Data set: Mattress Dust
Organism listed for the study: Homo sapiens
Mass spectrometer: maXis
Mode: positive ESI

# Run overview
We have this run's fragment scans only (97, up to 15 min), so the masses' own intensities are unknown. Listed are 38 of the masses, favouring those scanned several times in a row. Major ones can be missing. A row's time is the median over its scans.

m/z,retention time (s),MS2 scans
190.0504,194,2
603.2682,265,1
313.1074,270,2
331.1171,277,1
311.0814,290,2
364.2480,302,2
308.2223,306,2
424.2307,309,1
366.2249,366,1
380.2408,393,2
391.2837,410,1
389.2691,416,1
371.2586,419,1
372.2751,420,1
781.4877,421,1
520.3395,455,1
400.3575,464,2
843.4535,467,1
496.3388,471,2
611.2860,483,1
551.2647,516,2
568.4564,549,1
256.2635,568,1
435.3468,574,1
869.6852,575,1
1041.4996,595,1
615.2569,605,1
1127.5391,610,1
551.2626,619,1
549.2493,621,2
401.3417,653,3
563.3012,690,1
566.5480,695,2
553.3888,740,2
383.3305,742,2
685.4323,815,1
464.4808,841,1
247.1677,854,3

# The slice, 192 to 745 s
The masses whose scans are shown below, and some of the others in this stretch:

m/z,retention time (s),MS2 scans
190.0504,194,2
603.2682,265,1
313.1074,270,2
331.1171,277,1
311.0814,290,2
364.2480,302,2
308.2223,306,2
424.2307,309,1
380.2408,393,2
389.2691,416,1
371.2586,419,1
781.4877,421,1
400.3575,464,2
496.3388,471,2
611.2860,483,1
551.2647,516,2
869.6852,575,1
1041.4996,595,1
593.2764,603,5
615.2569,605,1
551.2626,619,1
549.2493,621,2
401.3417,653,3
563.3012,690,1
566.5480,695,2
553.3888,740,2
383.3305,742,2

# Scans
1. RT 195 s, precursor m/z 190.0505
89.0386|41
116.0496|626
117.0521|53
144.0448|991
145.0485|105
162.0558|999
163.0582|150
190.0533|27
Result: [M+H]+, C10H7NO3, c1(O)cc(C(=O)O)nc2ccccc12, Kynurenic acid [level 2]. Class: Quinolines and derivatives.
Peak formulas, by exact mass:
  162.0558: C9H8NO2+ loss of CO
  144.0448: C9H6NO+ loss of CH2O2
  116.0496: C8H6N+ loss of C2H2O3
  89.0386: C7H5+ loss of C3H3NO3

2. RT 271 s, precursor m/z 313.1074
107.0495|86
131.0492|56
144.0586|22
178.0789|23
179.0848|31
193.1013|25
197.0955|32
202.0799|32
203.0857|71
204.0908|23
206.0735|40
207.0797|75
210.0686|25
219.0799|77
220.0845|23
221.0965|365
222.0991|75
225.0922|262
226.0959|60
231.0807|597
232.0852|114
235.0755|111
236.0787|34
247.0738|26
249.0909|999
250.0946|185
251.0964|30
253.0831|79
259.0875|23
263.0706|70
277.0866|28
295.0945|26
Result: Ion C18H17O5+, likely [M+H]+ of C18H16O5; structure open.
Peak formulas, by exact mass:
  263.0706: C17H11O3+
  253.0831: C16H13O3+ loss of C2H4O2
  249.0909: C17H13O2+ loss of CH2O2 + H2O
  235.0755: C16H11O2+ loss of C2H6O3
  231.0807: C17H11O+
  225.0922: C15H13O2+ loss of C3H4O3
  221.0965: C16H13O+ loss of C2H4O4
  219.0799: C16H11O+ loss of C2H6O4
  207.0797: C15H11O+ loss of C3H6O4
  203.0857: C16H11+ loss of C2H6O5
  131.0492: C9H7O+ loss of C9H10O4
  107.0495: C7H7O+

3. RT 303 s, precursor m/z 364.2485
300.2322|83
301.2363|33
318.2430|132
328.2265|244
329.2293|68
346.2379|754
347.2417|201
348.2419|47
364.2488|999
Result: Ion C21H34NO4+, likely [M+H]+ of C21H33NO4; structure open.
Structure candidates for C21H33NO4 [M+H]+, most likely first:
  Cardiopetalidine, CCN1CC2(C)CCC(O)C34C5CC6CCC(O)(C5C6O)C(O)(CC23)C14 6%
  O=C(O)C1CCCC2CC3C(C=CC(O)C4CCCCC4)C(O)CC3N21 5%
  O=C(O)C1(C2CCCCC2)CCCC2CC3C(C=CCO)C(O)CC3N21 4%
  something else 85%
Peak formulas, by exact mass:
  364.2488: precursor
  346.2379: C21H32NO3+ loss of H2O
  328.2265: C21H30NO2+ loss of 2 H2O
  318.2430: C20H32NO2+ loss of CH2O2
  300.2322: C20H30NO+ loss of CH2O2 + H2O

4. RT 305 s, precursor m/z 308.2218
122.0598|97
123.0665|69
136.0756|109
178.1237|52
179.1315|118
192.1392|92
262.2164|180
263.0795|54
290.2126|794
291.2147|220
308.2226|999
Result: Ion C18H30NO3+, likely [M+H]+ of C18H29NO3; structure open. Class: Pyridines and derivatives.
Peak formulas, by exact mass:
  308.2226: precursor
  290.2126: C18H28NO2+ loss of H2O
  262.2164: C17H28NO+ loss of CH2O2
  192.1392: C12H18NO+ loss of C6H12O2
  178.1237: C11H16NO+ loss of C7H14O2
  136.0756: C8H10NO+ loss of C10H20O2
  122.0598: C7H8NO+ loss of C11H22O2

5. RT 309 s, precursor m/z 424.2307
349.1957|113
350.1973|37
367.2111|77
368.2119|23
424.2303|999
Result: Tentative composition C20H35NNaO7+. Another ion of the same compound would help confirm this.
Peak formulas, by exact mass:
  424.2303: precursor
  349.1957: C18H30NaO5+ loss of C2H5NO2

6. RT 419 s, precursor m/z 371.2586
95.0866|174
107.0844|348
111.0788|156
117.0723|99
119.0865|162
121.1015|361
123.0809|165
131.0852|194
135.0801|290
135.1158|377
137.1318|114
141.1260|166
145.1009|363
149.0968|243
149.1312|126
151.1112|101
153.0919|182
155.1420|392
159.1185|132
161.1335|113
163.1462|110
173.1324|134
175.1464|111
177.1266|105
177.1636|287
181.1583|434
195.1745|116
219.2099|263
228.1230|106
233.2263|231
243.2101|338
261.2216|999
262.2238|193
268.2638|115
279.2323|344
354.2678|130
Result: Tentative composition C24H35O3+.
Peak formulas, by exact mass:
  279.2323: C18H31O2+ loss of C6H4O
  261.2216: C18H29O+ loss of C6H6O2
  243.2101: C18H27+ loss of C6H8O3
  233.2263: C17H29+ loss of C7H6O3
  219.2099: C16H27+ loss of C8H8O3
  195.1745: C13H23O+ loss of C11H12O2
  181.1583: C12H21O+ loss of C12H14O2
  177.1636: C13H21+ loss of C11H14O3
  177.1266: C12H17O+ loss of C12H18O2
  175.1464: C13H19+ loss of C11H16O3
  173.1324: C13H17+ loss of C11H18O3
  163.1462: C12H19+
  161.1335: C12H17+
  159.1185: C12H15+
  155.1420: C10H19O+
  153.0919: C9H13O2+
  151.1112: C10H15O+
  149.1312: C11H17+
  149.0968: C10H13O+
  145.1009: C11H13+
  141.1260: C9H17O+
  137.1318: C10H17+
  135.1158: C10H15+
  135.0801: C9H11O+
  131.0852: C10H11+
  123.0809: C8H11O+
  121.1015: C9H13+
  119.0865: C9H11+
  111.0788: C7H11O+
  107.0844: C8H11+
  95.0866: C7H11+

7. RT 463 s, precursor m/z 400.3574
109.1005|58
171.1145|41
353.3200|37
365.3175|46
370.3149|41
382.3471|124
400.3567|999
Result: Tentative composition C27H46NO+. A better scan would help confirm this.
Structure candidates for C27H45NO [M+H]+, most likely first:
  CCCCCC1(C#N)CCC2C(CCC3C2CCC2C(OCCC)CCCC23)C1 9%
  CC(CCCC(C)(C)C#N)C1CCC2C1CCC1C2CCC2CC(O)CCC21C 4%
  CC(CCC1NC1(C)C)C1CCC2C3=C(CCC21C)C1(C)CCC(O)CC1CC3 3%
  something else 84%
Peak formulas, by exact mass:
  400.3567: precursor
  382.3471: C27H44N+ loss of H2O
  365.3175: C27H41+ loss of H2O + NH3
  353.3200: C26H41+ loss of CH5NO
  109.1005: C8H13+

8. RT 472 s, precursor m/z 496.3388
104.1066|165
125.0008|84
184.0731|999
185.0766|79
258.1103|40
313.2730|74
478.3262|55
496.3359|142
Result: Fragments are those of a lysophosphatidylcholine. Mass fits LPC 16:0, C24H50NO7P, as [M+H]+.
Peak formulas, by exact mass:
  496.3359: precursor
  478.3262: C24H49NO6P+ loss of H2O
  313.2730: C19H37O3+ loss of C5H14NO4P
  184.0731: C5H15NO4P+
  125.0008: C2H6O4P+
  104.1066: C5H14NO+

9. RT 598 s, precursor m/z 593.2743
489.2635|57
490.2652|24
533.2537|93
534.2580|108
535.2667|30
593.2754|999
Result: The ion is C32H42NaO9+.

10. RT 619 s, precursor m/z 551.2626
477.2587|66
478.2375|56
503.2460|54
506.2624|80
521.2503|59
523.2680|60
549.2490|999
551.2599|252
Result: Tentative formulas, best first: C32H39O8+, score 0.28. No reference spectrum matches.

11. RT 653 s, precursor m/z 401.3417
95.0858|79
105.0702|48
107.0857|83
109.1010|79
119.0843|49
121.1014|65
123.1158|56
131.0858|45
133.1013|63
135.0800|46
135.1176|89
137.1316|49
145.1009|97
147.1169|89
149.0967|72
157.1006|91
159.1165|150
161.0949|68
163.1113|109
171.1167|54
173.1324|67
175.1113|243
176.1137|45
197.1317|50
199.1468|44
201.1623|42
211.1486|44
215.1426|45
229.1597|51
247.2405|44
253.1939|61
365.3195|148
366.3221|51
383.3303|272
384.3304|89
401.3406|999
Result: Ion C27H45O2+, likely [M+H]+ of C27H44O2; structure open. Class: Steroids and steroid derivatives.
Structure candidates for C27H44O2 [M+H]+, most likely first:
  7-Oxocholesterol, CC(C)CCCC(C)C1CCC2C3C(=O)C=C4CC(O)CCC4(C)C3CCC12C 49%
  CC(C)CCCC(C)C1CCC2C3CC=C4CC(O)CC(=O)C4(C)C3CCC12C 7%
  CC(C)CCCC(C)C1CCC2C3C(=O)C=C4CCCC(O)C4(C)C3CCC12C 5%
  CC(C)CCCC(C)C1CCC2C3CC=C4CC(O)CCC4(C)C3C(=O)CC12C 4%
  CC(C)CCCC(C)C1CCC2C3=C(CCC21C)C1(C)CCC(O)CC1C(=O)C3 (in silico) 3%
  something else 32%
Peak formulas, by exact mass:
  401.3406: precursor
  383.3303: C27H43O+ loss of H2O
  365.3195: C27H41+ loss of 2 H2O
  247.2405: C18H31+ loss of C9H14O2
  229.1597: C16H21O+ loss of C11H24O
  215.1426: C15H19O+ loss of C12H26O
  211.1486: C16H19+
  201.1623: C15H21+
  199.1468: C15H19+
  197.1317: C15H17+
  175.1113: C12H15O+
  173.1324: C13H17+
  171.1167: C13H15+
  163.1113: C11H15O+
  161.0949: C11H13O+
  159.1165: C12H15+
  157.1006: C12H13+
  149.0967: C10H13O+
  147.1169: C11H15+
  145.1009: C11H13+
  137.1316: C10H17+
  135.1176: C10H15+
  135.0800: C9H11O+
  133.1013: C10H13+
  131.0858: C10H11+
  123.1158: C9H15+
  121.1014: C9H13+
  119.0843: C9H11+
  109.1010: C8H13+
  107.0857: C8H11+
  105.0702: C8H9+
  95.0858: C7H11+

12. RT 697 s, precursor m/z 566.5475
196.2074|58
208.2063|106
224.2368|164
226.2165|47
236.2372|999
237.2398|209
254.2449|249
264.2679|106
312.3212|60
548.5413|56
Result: Ion C36H72NO3+, likely [M+H]+ of C36H71NO3; structure open. Class: Sphingolipids.
Peak formulas, by exact mass:
  548.5413: C36H70NO2+ loss of H2O
  264.2679: C18H34N+
  254.2449: C16H32NO+
  236.2372: C16H30N+
  226.2165: C14H28NO+
  224.2368: C15H30N+
  208.2063: C14H26N+
  196.2074: C13H26N+

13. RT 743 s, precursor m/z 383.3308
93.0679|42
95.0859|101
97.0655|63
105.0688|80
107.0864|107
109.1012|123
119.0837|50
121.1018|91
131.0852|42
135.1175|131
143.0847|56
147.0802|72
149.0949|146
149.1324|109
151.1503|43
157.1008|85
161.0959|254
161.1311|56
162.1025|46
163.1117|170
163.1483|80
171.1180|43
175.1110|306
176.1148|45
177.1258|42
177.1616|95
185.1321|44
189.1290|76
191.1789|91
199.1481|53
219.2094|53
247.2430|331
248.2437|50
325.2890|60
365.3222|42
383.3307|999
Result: [M+H]+ of C27H42O; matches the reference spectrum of C1CC(C(C)CCCC(C)C)C2(C)CCC3C(=CC=C4CC(=O)CCC43C)C12.
Peak formulas, by exact mass:
  383.3307: precursor
  365.3222: C27H41+ loss of H2O
  325.2890: C24H37+ loss of C3H6O
  247.2430: C18H31+ loss of C9H12O
  191.1789: C14H23+ loss of C13H20O
  189.1290: C13H17O+ loss of C14H26
  185.1321: C14H17+ loss of C13H26O
  177.1616: C13H21+
  177.1258: C12H17O+
  175.1110: C12H15O+
  171.1180: C13H15+
  163.1483: C12H19+
  163.1117: C11H15O+
  161.0959: C11H13O+
  157.1008: C12H13+
  149.1324: C11H17+
  149.0949: C10H13O+
  147.0802: C10H11O+
  143.0847: C11H11+
  135.1175: C10H15+
  131.0852: C10H11+
  121.1018: C9H13+
  119.0837: C9H11+
  109.1012: C8H13+
  107.0864: C8H11+
  105.0688: C8H9+
  97.0655: C6H9O+
  95.0859: C7H11+

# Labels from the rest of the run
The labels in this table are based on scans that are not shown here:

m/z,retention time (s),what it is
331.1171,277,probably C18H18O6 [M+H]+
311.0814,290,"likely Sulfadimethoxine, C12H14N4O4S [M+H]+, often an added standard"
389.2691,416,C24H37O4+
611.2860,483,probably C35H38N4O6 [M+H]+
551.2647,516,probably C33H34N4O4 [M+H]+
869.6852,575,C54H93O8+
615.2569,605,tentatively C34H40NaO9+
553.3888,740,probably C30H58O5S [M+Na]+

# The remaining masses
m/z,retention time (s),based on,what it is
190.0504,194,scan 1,"putatively Kynurenic acid, C10H7NO3 [M+H]+"
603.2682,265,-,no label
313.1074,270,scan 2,probably C18H16O5 [M+H]+
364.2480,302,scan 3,probably C21H33NO4 [M+H]+
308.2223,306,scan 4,probably C18H29NO3 [M+H]+
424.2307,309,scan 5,tentatively C20H35NNaO7+
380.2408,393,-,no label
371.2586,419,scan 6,tentatively C24H35O3+
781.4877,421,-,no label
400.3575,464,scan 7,tentatively C27H46NO+
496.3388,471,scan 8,"LPC 16:0, C24H50NO7P [M+H]+"
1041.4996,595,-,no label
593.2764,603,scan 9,C32H42NaO9+
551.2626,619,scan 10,no label
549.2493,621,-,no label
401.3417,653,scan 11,probably C27H44O2 [M+H]+
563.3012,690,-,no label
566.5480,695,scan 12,probably C36H71NO3 [M+H]+
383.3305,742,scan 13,"putatively CC(C)CCCC(C)C1CCC2C3=CC=C4CC(=O)CCC4(C)C3CCC21C, C27H42O [M+H]+"